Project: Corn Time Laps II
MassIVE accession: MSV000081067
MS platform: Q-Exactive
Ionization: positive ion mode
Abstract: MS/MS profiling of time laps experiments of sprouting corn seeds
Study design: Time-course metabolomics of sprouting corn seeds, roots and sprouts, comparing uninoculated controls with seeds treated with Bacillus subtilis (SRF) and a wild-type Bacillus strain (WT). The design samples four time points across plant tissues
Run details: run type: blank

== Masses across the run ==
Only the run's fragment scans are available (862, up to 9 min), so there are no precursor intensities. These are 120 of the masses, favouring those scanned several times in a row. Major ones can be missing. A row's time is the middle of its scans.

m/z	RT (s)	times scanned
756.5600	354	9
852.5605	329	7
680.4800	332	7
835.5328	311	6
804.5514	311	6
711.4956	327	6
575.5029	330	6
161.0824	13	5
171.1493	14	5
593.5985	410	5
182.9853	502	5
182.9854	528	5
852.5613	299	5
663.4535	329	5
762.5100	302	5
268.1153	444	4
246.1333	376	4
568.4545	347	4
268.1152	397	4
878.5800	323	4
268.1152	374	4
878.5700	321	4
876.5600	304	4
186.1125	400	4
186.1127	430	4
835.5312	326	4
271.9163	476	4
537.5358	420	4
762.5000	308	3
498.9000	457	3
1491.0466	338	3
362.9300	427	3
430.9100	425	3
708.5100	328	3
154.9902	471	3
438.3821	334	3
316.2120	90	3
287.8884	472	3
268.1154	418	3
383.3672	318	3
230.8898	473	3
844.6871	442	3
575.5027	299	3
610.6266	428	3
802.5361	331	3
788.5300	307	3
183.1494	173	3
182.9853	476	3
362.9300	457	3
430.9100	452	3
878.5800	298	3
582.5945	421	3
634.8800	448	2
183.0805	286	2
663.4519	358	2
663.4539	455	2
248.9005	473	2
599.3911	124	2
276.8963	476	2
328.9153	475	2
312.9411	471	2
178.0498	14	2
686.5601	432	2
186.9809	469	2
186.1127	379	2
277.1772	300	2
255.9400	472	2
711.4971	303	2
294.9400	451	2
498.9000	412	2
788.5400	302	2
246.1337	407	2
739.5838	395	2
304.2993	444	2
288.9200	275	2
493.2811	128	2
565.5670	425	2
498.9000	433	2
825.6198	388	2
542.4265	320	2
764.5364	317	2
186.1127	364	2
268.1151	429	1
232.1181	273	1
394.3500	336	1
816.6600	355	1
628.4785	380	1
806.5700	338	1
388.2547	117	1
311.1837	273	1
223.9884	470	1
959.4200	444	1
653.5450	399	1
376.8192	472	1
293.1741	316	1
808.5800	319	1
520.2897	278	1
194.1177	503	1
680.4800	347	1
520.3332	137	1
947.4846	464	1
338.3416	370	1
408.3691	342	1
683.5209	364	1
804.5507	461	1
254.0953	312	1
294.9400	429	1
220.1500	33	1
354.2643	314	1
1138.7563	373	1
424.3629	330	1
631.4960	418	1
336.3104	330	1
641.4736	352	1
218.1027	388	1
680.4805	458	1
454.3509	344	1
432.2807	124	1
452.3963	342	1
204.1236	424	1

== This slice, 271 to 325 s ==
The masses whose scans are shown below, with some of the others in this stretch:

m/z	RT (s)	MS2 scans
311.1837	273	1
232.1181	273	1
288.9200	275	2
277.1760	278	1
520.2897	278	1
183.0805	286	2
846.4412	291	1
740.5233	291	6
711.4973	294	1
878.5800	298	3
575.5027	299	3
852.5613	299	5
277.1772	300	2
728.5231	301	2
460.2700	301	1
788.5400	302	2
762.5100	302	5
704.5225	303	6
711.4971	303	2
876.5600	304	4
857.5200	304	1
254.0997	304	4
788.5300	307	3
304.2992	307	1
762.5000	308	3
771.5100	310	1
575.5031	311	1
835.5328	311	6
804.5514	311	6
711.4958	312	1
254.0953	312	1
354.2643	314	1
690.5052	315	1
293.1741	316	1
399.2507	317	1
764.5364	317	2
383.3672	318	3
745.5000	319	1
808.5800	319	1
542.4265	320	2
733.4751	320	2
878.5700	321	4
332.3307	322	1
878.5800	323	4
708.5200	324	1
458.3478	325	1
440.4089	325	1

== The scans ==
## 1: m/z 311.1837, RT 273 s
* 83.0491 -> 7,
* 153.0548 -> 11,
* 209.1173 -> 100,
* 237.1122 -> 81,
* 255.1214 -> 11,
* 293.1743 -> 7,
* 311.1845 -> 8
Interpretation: Likely formula C17H26O5 ([M+H]+, ion C17H27O5+). (p = 0.83).
Peaks:
m/z 311.1845 C17H27O5+ (precursor)
m/z 293.1743 C17H25O4+ (loss of H2O)
m/z 255.1214 C13H19O5+ (loss of C4H8)
m/z 237.1122 C13H17O4+ (loss of C4H10O)
m/z 209.1173 C12H17O3+ (loss of C5H10O2)
m/z 153.0548 C8H9O3+ (loss of C9H18O2)
m/z 83.0491 C5H7O+

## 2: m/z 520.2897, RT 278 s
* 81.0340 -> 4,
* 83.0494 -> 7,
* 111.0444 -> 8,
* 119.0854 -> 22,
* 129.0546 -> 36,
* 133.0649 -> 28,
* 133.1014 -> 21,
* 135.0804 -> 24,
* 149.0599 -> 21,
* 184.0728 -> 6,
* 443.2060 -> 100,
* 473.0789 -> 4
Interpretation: Likely formula C28H38O8 ([M+NH4]+, ion C28H42NO8+). (p = 0.79).
Peaks:
m/z 443.2060 C25H31O7+
m/z 149.0599 C9H9O2+
m/z 135.0804 C9H11O+
m/z 133.1014 C10H13+
m/z 133.0649 C9H9O+
m/z 129.0546 C6H9O3+
m/z 119.0854 C9H11+
m/z 111.0444 C6H7O2+
m/z 83.0494 C5H7O+
m/z 81.0340 C5H5O+

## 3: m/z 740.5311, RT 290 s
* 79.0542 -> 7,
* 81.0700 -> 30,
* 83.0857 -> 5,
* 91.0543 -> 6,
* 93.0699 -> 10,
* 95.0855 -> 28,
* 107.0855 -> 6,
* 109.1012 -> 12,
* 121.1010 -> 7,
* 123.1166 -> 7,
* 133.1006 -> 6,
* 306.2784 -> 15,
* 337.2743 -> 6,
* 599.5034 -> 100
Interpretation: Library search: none. Tentative formulas, best first: C41H74NO10+ 0.33. Low-mass fragments fit 133.1006 C10H13+, 123.1166 C9H15+, 121.1010 C9H13+, 109.1012 C8H13+, 107.0855 C8H11+, 95.0855 C7H11+, 93.0699 C7H9+, 91.0543 C7H7+, 81.0700 C6H9+, 79.0542 C6H7+.

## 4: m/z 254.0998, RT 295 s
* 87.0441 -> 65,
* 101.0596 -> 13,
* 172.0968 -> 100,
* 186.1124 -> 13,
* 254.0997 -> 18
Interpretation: [M+Na]+ of C10H17NO5; best candidate, uncertain: 2-[acetyl(2-acetyloxyethyl)amino]ethyl acetate, CC(=O)OCCN(CCOC(C)=O)C(C)=O. (p = 0.65). Likely class: Carboxylic acids and derivatives.
Ranked candidates for C10H17NO5 [M+Na]+:
65% 2-[acetyl(2-acetyloxyethyl)amino]ethyl acetate, CC(=O)OCCN(CCOC(C)=O)C(C)=O
35% other
Peaks:
m/z 254.0997 C10H17NNaO5+ (precursor)
m/z 186.1124 C9H16NO3+ (loss of CHNaO2)
m/z 172.0968 C8H14NO3+ (loss of C2H3NaO2)
m/z 101.0596 C5H9O2+ (loss of C5H8NNaO3)
m/z 87.0441 C4H7O2+ (loss of C6H10NNaO3)

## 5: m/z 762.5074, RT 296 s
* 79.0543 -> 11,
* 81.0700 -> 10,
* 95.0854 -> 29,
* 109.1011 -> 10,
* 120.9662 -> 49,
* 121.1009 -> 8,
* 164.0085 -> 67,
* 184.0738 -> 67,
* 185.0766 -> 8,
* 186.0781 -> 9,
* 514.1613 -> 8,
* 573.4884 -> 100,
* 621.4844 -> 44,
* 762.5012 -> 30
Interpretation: Ion formula C41H74NNaO8P+; adduct and structure open. This scan alone may not settle the call. (p = 0.90).
Peaks:
m/z 762.5012 C41H74NNaO8P+ (precursor)
m/z 621.4844 C39H66NaO4+ (loss of C2H8NO4P)
m/z 164.0085 C2H8NNaO4P+
m/z 121.1009 C9H13+
m/z 109.1011 C8H13+
m/z 95.0854 C7H11+
m/z 81.0700 C6H9+
m/z 79.0543 C6H7+

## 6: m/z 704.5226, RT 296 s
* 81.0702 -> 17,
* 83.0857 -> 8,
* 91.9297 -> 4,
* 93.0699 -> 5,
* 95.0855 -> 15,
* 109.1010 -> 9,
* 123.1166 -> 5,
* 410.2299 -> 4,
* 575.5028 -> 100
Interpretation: [M+NH4]+ of C38H71O8P; a weak lead is CCCCCC=CCC=CCCCCCCCC(=O)OC(COC(=O)CCCCCCCCCCCCCCC)COP(=O)(O)OC or something close to it. (p = 0.53). Likely class: Glycerophospholipids.
Peaks:
m/z 575.5028 C37H67O4+
m/z 410.2299 C18H37NO7P+
m/z 123.1166 C9H15+
m/z 109.1010 C8H13+
m/z 95.0855 C7H11+
m/z 93.0699 C7H9+
m/z 83.0857 C6H11+
m/z 81.0702 C6H9+

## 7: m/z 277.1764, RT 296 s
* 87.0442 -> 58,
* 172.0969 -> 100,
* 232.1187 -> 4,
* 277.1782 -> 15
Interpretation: Tentative composition C12H25N2O5+. (p = 0.90).
Peaks:
m/z 277.1782 C12H25N2O5+ (precursor)
m/z 232.1187 C10H18NO5+ (loss of C2H7N)
m/z 172.0969 C8H14NO3+ (loss of C4H11NO2)
m/z 87.0442 C4H7O2+ (loss of C8H18N2O3)

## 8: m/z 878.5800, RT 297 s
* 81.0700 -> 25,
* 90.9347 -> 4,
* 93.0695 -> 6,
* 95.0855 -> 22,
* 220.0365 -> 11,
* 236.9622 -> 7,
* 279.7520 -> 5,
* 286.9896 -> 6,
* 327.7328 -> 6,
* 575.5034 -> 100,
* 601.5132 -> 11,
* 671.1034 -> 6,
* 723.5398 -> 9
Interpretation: [M+H]+ of C45H84NO13P; a weak lead is CCCCCC=CCC=CCCCCCCCC(=O)OC(COC(=O)CCCCCCCCCCCCCCC)COP(=O)(O)OCCNCC1(O)OCC(O)C(O)C1O or something close to it. (p = 0.57). Likely class: Glycerophospholipids. This scan alone may not settle the call.
Peaks:
m/z 723.5398 C42H75O9+ (loss of C3H10NO4P)
m/z 575.5034 C37H67O4+
m/z 220.0365 C7H11NO5P+
m/z 95.0855 C7H11+
m/z 93.0695 C7H9+
m/z 81.0700 C6H9+

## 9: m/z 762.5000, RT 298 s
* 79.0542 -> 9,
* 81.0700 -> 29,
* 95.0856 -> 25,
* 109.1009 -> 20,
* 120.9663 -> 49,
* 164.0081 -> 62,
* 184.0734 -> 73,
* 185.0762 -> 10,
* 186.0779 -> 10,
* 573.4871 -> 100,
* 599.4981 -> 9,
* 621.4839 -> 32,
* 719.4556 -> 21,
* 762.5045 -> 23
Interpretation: Tentative composition C41H74NNaO8P+. This scan alone may not settle the call. (p = 0.84).
Peaks:
m/z 762.5045 C41H74NNaO8P+ (precursor)
m/z 621.4839 C39H66NaO4+ (loss of C2H8NO4P)
m/z 164.0081 C2H8NNaO4P+
m/z 109.1009 C8H13+
m/z 95.0856 C7H11+
m/z 81.0700 C6H9+
m/z 79.0542 C6H7+

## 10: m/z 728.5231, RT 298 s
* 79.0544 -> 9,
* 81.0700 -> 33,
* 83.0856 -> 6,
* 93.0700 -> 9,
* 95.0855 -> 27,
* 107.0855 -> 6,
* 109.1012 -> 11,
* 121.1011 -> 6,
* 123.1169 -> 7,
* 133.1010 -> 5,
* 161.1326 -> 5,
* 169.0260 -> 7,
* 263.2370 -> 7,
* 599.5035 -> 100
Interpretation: Likely CCCCCC=CCC=CCCCCCCCC(=O)OCC(COP(=O)(O)OC)OC(=O)CCCCCCCC=CCC=CCCCCC or a close isomer (C40H71O8P, [M+NH4]+). (p = 0.74).
Peaks:
m/z 599.5035 C39H67O4+
m/z 263.2370 C18H31O+
m/z 169.0260 C4H10O5P+
m/z 161.1326 C12H17+
m/z 133.1010 C10H13+
m/z 123.1169 C9H15+
m/z 121.1011 C9H13+
m/z 109.1012 C8H13+
m/z 107.0855 C8H11+
m/z 95.0855 C7H11+
m/z 93.0700 C7H9+
m/z 83.0856 C6H11+
m/z 81.0700 C6H9+
m/z 79.0544 C6H7+

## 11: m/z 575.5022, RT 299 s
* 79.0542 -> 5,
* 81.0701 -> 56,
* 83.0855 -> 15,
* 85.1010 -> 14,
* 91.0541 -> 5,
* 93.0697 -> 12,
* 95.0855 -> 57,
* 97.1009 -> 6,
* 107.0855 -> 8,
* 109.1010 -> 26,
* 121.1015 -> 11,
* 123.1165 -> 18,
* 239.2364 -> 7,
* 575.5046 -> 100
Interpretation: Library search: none. Tentative formulas, best first: C37H67O4+ 0.73. Under C37H67O4+: fragment formulas: 239.2364 C16H31O+, 123.1165 C9H15+, 121.1015 C9H13+, 109.1010 C8H13+, 107.0855 C8H11+, 97.1009 C7H13+, 95.0855 C7H11+, 93.0697 C7H9+, 91.0541 C7H7+, 85.1010 C6H13+, 83.0855 C6H11+, 81.0701 C6H9+, 79.0542 C6H7+.

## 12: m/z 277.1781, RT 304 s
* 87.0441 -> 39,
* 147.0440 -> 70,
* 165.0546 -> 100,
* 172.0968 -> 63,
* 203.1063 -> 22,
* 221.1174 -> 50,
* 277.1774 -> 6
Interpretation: Likely 3,5-Di-tert-butyl-4-hydroxycinnamic acid, (E)-, CC(C)(C)c1cc(C=CC(=O)O)cc(C(C)(C)C)c1O (C17H24O3, [M+H]+). (p = 0.71).
Ranked candidates for C17H24O3 [M+H]+:
71% 3,5-Di-tert-butyl-4-hydroxycinnamic acid, (E)-, CC(C)(C)c1cc(C=CC(=O)O)cc(C(C)(C)C)c1O
29% other
Peaks:
m/z 277.1774 C17H25O3+ (precursor)
m/z 221.1174 C13H17O3+ from *c1cc(C=CC(=O)O)cc(C(C)(C)C)c1O
m/z 203.1063 C13H15O2+ (loss of C4H10O)
m/z 165.0546 C9H9O3+ (loss of C8H16)
m/z 147.0440 C9H7O2+ coumaroyl acylium
m/z 87.0441 C4H7O2+ (loss of C13H18O)

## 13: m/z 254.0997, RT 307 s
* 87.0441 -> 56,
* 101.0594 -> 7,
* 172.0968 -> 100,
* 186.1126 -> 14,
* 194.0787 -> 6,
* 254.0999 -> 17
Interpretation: [M+Na]+ of C10H17NO5; best candidate, uncertain: 2-[acetyl(2-acetyloxyethyl)amino]ethyl acetate, CC(=O)OCCN(CCOC(C)=O)C(C)=O. (p = 0.65). Likely class: Carboxylic acids and derivatives.
Ranked candidates for C10H17NO5 [M+Na]+:
65% 2-[acetyl(2-acetyloxyethyl)amino]ethyl acetate, CC(=O)OCCN(CCOC(C)=O)C(C)=O
35% other
Peaks:
m/z 254.0999 C10H17NNaO5+ (precursor)
m/z 194.0787 C8H13NNaO3+ (loss of C2H4O2)
m/z 186.1126 C9H16NO3+ (loss of CHNaO2)
m/z 172.0968 C8H14NO3+ (loss of C2H3NaO2)
m/z 101.0594 C5H9O2+ (loss of C5H8NNaO3)
m/z 87.0441 C4H7O2+ (loss of C6H10NNaO3)

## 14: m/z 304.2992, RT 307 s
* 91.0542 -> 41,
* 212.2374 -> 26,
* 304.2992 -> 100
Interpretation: Benzododecinium, CCCCCCCCCCCC[N+](C)(C)Cc1ccccc1 or a close isomer (C21H38N, [M]+). (p = 0.97).
Peaks:
m/z 304.2992 C21H38N+ (precursor)
m/z 212.2374 C14H30N+ (loss of C7H8)
m/z 91.0542 C7H7+

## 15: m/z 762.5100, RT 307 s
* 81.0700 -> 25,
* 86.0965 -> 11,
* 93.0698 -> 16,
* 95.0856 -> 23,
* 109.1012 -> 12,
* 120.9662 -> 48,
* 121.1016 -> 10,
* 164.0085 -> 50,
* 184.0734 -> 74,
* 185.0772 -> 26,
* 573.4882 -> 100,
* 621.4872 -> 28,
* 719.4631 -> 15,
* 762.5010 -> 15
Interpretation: Tentative composition C41H74NNaO8P+. This scan alone may not settle the call. (p = 0.83).
Peaks:
m/z 762.5010 C41H74NNaO8P+ (precursor)
m/z 719.4631 C39H69NaO8P+ (loss of C2H5N)
m/z 164.0085 C2H8NNaO4P+
m/z 121.1016 C9H13+
m/z 109.1012 C8H13+
m/z 95.0856 C7H11+
m/z 93.0698 C7H9+
m/z 86.0965 C5H12N+
m/z 81.0700 C6H9+

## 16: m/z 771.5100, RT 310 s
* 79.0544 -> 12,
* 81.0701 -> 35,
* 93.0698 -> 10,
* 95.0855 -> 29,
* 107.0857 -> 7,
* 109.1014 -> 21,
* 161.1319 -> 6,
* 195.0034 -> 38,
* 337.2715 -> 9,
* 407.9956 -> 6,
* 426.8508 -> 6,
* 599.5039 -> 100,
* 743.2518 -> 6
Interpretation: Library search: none. No formula scored well. Low-mass fragments fit 161.1319 C12H17+, 109.1014 C8H13+, 107.0857 C8H11+, 95.0855 C7H11+, 93.0698 C7H9+, 81.0701 C6H9+, 79.0544 C6H7+.

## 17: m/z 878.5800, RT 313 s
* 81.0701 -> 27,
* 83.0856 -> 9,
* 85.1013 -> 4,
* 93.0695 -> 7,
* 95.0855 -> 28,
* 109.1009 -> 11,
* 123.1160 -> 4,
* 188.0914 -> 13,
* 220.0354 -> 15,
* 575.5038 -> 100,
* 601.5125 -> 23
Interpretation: [M+H]+ of C45H84NO13P; a weak lead is CCCCCC=CCC=CCCCCCCCC(=O)OC(COC(=O)CCCCCCCCCCCCCCC)COP(=O)(O)OCCNCC1(O)OCC(O)C(O)C1O or something close to it. (p = 0.63).
Peaks:
m/z 575.5038 C37H67O4+
m/z 188.0914 C8H14NO4+
m/z 123.1160 C9H15+
m/z 109.1009 C8H13+
m/z 95.0855 C7H11+
m/z 93.0695 C7H9+
m/z 85.1013 C6H13+
m/z 83.0856 C6H11+
m/z 81.0701 C6H9+

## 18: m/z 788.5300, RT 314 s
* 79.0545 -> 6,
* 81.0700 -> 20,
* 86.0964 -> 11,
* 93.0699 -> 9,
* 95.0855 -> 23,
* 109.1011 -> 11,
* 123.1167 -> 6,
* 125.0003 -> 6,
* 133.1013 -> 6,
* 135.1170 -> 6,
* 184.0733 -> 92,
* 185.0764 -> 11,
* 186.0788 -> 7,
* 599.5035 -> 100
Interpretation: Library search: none. No formula scored well. Low-mass fragments fit 135.1170 C10H15+, 133.1013 C10H13+, 123.1167 C9H15+, 109.1011 C8H13+, 95.0855 C7H11+, 93.0699 C7H9+, 86.0964 C5H12N+, 81.0700 C6H9+, 79.0545 C6H7+.

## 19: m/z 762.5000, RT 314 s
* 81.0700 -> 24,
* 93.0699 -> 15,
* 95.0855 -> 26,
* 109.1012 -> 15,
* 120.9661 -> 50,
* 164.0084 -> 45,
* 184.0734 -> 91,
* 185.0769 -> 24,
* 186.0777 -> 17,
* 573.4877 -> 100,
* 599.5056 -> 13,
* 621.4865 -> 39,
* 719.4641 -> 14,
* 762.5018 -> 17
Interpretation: Tentative composition C41H74NNaO8P+. This scan alone may not settle the call. (p = 0.75).
Peaks:
m/z 762.5018 C41H74NNaO8P+ (precursor)
m/z 719.4641 C39H69NaO8P+ (loss of C2H5N)
m/z 599.5056 C39H67O4+ (loss of C2H7NNaO4P)
m/z 164.0084 C2H8NNaO4P+
m/z 109.1012 C8H13+
m/z 95.0855 C7H11+
m/z 93.0699 C7H9+
m/z 81.0700 C6H9+

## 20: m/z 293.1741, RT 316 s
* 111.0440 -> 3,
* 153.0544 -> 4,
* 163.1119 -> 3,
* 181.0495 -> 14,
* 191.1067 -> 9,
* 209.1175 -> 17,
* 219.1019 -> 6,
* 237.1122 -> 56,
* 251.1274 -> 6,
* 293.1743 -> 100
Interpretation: Likely formula C17H24O4 ([M+H]+, ion C17H25O4+). (p = 0.82).
Peaks:
m/z 293.1743 C17H25O4+ (precursor)
m/z 251.1274 C14H19O4+ (loss of C3H6)
m/z 237.1122 C13H17O4+ (loss of C4H8)
m/z 219.1019 C13H15O3+ (loss of C4H10O)
m/z 209.1175 C12H17O3+ (loss of C5H8O)
m/z 191.1067 C12H15O2+ (loss of C5H10O2)
m/z 181.0495 C9H9O4+ (loss of C8H16)
m/z 163.1119 C11H15O+ (loss of C6H10O3)
m/z 153.0544 C8H9O3+ (loss of C9H16O)
m/z 111.0440 C6H7O2+ (loss of C11H18O2)

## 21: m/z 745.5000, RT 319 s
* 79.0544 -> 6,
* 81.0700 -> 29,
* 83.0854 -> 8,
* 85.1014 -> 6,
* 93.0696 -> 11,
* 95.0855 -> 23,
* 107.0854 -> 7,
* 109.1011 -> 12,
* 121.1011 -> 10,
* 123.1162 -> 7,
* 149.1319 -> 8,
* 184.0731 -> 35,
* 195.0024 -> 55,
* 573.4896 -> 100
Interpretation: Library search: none. Tentative formulas, best first: C38H75NaO10P+ 0.55. If right, neutral C38H75O10P, [M+Na]+. Under C38H75NaO10P+: fragment formulas: 573.4896 C37H65O4+, 195.0024 C3H9NaO6P+, 149.1319 C11H17+, 123.1162 C9H15+, 121.1011 C9H13+, 109.1011 C8H13+, 107.0854 C8H11+, 95.0855 C7H11+, 93.0696 C7H9+, 85.1014 C6H13+, 83.0854 C6H11+, 81.0700 C6H9+, 79.0544 C6H7+.

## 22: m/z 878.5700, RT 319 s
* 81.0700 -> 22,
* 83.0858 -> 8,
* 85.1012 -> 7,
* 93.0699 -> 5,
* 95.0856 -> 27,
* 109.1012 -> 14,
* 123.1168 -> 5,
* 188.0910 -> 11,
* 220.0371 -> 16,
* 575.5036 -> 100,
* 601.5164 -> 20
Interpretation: [M+H]+ of C45H84NO13P; a weak lead is CCCCCC=CCC=CCCCCCCCC(=O)OC(COC(=O)CCCCCCCCCCCCCCC)COP(=O)(O)OCCNCC1(O)OCC(O)C(O)C1O or something close to it. (p = 0.59). Likely class: Glycerophospholipids. This scan alone may not settle the call.
Peaks:
m/z 601.5164 C39H69O4+
m/z 575.5036 C37H67O4+
m/z 220.0371 C7H11NO5P+
m/z 188.0910 C8H14NO4+
m/z 123.1168 C9H15+
m/z 109.1012 C8H13+
m/z 95.0856 C7H11+
m/z 93.0699 C7H9+
m/z 85.1012 C6H13+
m/z 83.0858 C6H11+
m/z 81.0700 C6H9+

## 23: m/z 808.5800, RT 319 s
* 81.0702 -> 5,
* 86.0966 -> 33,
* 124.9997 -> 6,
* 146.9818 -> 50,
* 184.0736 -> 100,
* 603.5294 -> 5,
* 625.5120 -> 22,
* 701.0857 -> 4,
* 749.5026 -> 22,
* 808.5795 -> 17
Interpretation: Tentative composition C44H84NNaO8P+. (p = 0.77).
Peaks:
m/z 808.5795 C44H84NNaO8P+ (precursor)
m/z 146.9818 C2H5NaO4P+
m/z 86.0966 C5H12N+
m/z 81.0702 C6H9+

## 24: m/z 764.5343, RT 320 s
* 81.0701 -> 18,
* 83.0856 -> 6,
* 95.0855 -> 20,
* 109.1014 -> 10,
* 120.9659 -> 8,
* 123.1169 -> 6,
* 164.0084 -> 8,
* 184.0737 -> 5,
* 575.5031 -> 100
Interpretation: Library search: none. No formula scored well. Low-mass fragments fit 123.1169 C9H15+, 109.1014 C8H13+, 95.0855 C7H11+, 83.0856 C6H11+, 81.0701 C6H9+.

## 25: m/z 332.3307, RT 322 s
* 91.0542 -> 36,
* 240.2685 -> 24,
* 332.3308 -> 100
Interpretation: Benzyl-dimethyl-tetradecylammonium, CCCCCCCCCCCCCC[N+](C)(C)Cc1ccccc1 or a close isomer (C23H42N, [M]+). (p = 0.97). Likely class: Benzene and substituted derivatives.
Peaks:
m/z 332.3308 C23H42N+ (precursor)
m/z 240.2685 C16H34N+ (loss of C7H8)
m/z 91.0542 C7H7+

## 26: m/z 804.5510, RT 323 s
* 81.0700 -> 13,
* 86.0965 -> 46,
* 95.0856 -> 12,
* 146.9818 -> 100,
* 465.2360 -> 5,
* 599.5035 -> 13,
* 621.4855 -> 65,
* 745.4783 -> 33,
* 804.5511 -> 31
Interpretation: A weak lead: PC 36:4, C44H80NO8P, [M+Na]+. (p = 0.59).
Peaks:
m/z 804.5511 C44H80NNaO8P+ (precursor)
m/z 745.4783 C41H71NaO8P+ (loss of C3H9N)
m/z 146.9818 C2H5NaO4P+
m/z 95.0856 C7H11+
m/z 86.0965 C5H12N+
m/z 81.0700 C6H9+

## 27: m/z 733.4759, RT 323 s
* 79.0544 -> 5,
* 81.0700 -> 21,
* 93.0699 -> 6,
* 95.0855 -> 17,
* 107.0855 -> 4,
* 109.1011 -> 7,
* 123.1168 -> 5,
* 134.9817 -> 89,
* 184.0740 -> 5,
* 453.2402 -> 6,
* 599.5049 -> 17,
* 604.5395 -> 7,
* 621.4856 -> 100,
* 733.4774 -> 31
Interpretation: [M+Na]+ of C40H71O8P; a weak lead is CCCCCC=CCC=CCCCCCCCC(=O)OCC(COP(=O)(O)OC)OC(=O)CCCCCCCC=CCC=CCCCCC or something close to it. (p = 0.62).
Peaks:
m/z 733.4774 C40H71NaO8P+ (precursor)
m/z 134.9817 CH5NaO4P+
m/z 123.1168 C9H15+
m/z 109.1011 C8H13+
m/z 107.0855 C8H11+
m/z 95.0855 C7H11+
m/z 93.0699 C7H9+
m/z 81.0700 C6H9+
m/z 79.0544 C6H7+

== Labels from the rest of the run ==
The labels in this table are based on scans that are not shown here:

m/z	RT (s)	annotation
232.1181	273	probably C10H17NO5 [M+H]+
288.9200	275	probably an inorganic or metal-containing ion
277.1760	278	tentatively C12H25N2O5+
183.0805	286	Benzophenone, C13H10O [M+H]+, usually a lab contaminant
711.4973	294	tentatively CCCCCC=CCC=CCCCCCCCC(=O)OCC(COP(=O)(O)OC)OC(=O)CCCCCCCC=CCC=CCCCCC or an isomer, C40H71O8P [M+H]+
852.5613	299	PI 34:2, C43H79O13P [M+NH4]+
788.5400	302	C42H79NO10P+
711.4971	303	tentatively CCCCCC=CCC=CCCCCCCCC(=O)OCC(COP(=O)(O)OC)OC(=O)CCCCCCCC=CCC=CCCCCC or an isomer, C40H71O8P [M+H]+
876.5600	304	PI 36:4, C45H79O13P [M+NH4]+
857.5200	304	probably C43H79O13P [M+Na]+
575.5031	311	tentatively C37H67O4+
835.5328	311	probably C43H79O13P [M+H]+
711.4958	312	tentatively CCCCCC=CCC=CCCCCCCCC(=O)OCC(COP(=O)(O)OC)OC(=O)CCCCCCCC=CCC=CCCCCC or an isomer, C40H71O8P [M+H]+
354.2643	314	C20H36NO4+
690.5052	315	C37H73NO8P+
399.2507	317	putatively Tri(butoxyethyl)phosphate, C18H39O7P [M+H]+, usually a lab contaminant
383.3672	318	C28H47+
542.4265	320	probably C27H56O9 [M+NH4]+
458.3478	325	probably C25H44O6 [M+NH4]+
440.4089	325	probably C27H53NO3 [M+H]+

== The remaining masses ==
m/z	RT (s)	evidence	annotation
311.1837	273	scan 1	probably C17H26O5 [M+H]+
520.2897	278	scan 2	probably C28H38O8 [M+NH4]+
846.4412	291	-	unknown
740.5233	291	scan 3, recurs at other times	unknown (perhaps background, or a peak's tail)
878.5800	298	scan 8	tentatively CCCCCC=CCC=CCCCCCCCC(=O)OC(COC(=O)CCCCCCCCCCCCCCC)COP(=O)(O)OCCNCC1(O)OCC(O)C(O)C1O or an isomer, C45H84NO13P [M+H]+
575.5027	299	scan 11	unknown
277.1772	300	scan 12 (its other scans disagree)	likely 3,5-Di-tert-butyl-4-hydroxycinnamic acid, (E)-, C17H24O3 [M+H]+, usually a lab contaminant
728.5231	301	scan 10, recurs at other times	likely CCCCCC=CCC=CCCCCCCCC(=O)OCC(COP(=O)(O)OC)OC(=O)CCCCCCCC=CCC=CCCCCC or an isomer, C40H71O8P [M+NH4]+ (perhaps background, or a peak's tail)
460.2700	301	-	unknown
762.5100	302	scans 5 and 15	probably C41H74NNaO8P+
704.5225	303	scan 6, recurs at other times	tentatively CCCCCC=CCC=CCCCCCCCC(=O)OC(COC(=O)CCCCCCCCCCCCCCC)COP(=O)(O)OC or an isomer, C38H71O8P [M+NH4]+ (perhaps background, or a peak's tail)
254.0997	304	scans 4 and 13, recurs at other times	tentatively 2-[acetyl(2-acetyloxyethyl)amino]ethyl acetate, C10H17NO5 [M+Na]+, usually a lab contaminant (perhaps background, or a peak's tail)
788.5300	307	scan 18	unknown
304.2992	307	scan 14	Benzododecinium or an isomer, C21H38N [M]+, usually a lab contaminant
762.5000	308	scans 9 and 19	tentatively C41H74NNaO8P+
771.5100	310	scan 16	unknown
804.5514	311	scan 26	tentatively PC 36:4, C44H80NO8P [M+Na]+
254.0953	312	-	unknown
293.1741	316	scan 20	probably C17H24O4 [M+H]+
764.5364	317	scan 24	unknown
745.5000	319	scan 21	unknown
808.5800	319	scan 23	tentatively C44H84NNaO8P+
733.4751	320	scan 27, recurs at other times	tentatively CCCCCC=CCC=CCCCCCCCC(=O)OCC(COP(=O)(O)OC)OC(=O)CCCCCCCC=CCC=CCCCCC or an isomer, C40H71O8P [M+Na]+ (perhaps background, or a peak's tail)
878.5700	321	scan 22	tentatively CCCCCC=CCC=CCCCCCCCC(=O)OC(COC(=O)CCCCCCCCCCCCCCC)COP(=O)(O)OCCNCC1(O)OCC(O)C(O)C1O or an isomer, C45H84NO13P [M+H]+
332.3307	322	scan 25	Benzyl-dimethyl-tetradecylammonium or an isomer, C23H42N [M]+, usually a lab contaminant
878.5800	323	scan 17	tentatively CCCCCC=CCC=CCCCCCCCC(=O)OC(COC(=O)CCCCCCCCCCCCCCC)COP(=O)(O)OCCNCC1(O)OCC(O)C(O)C1O or an isomer, C45H84NO13P [M+H]+
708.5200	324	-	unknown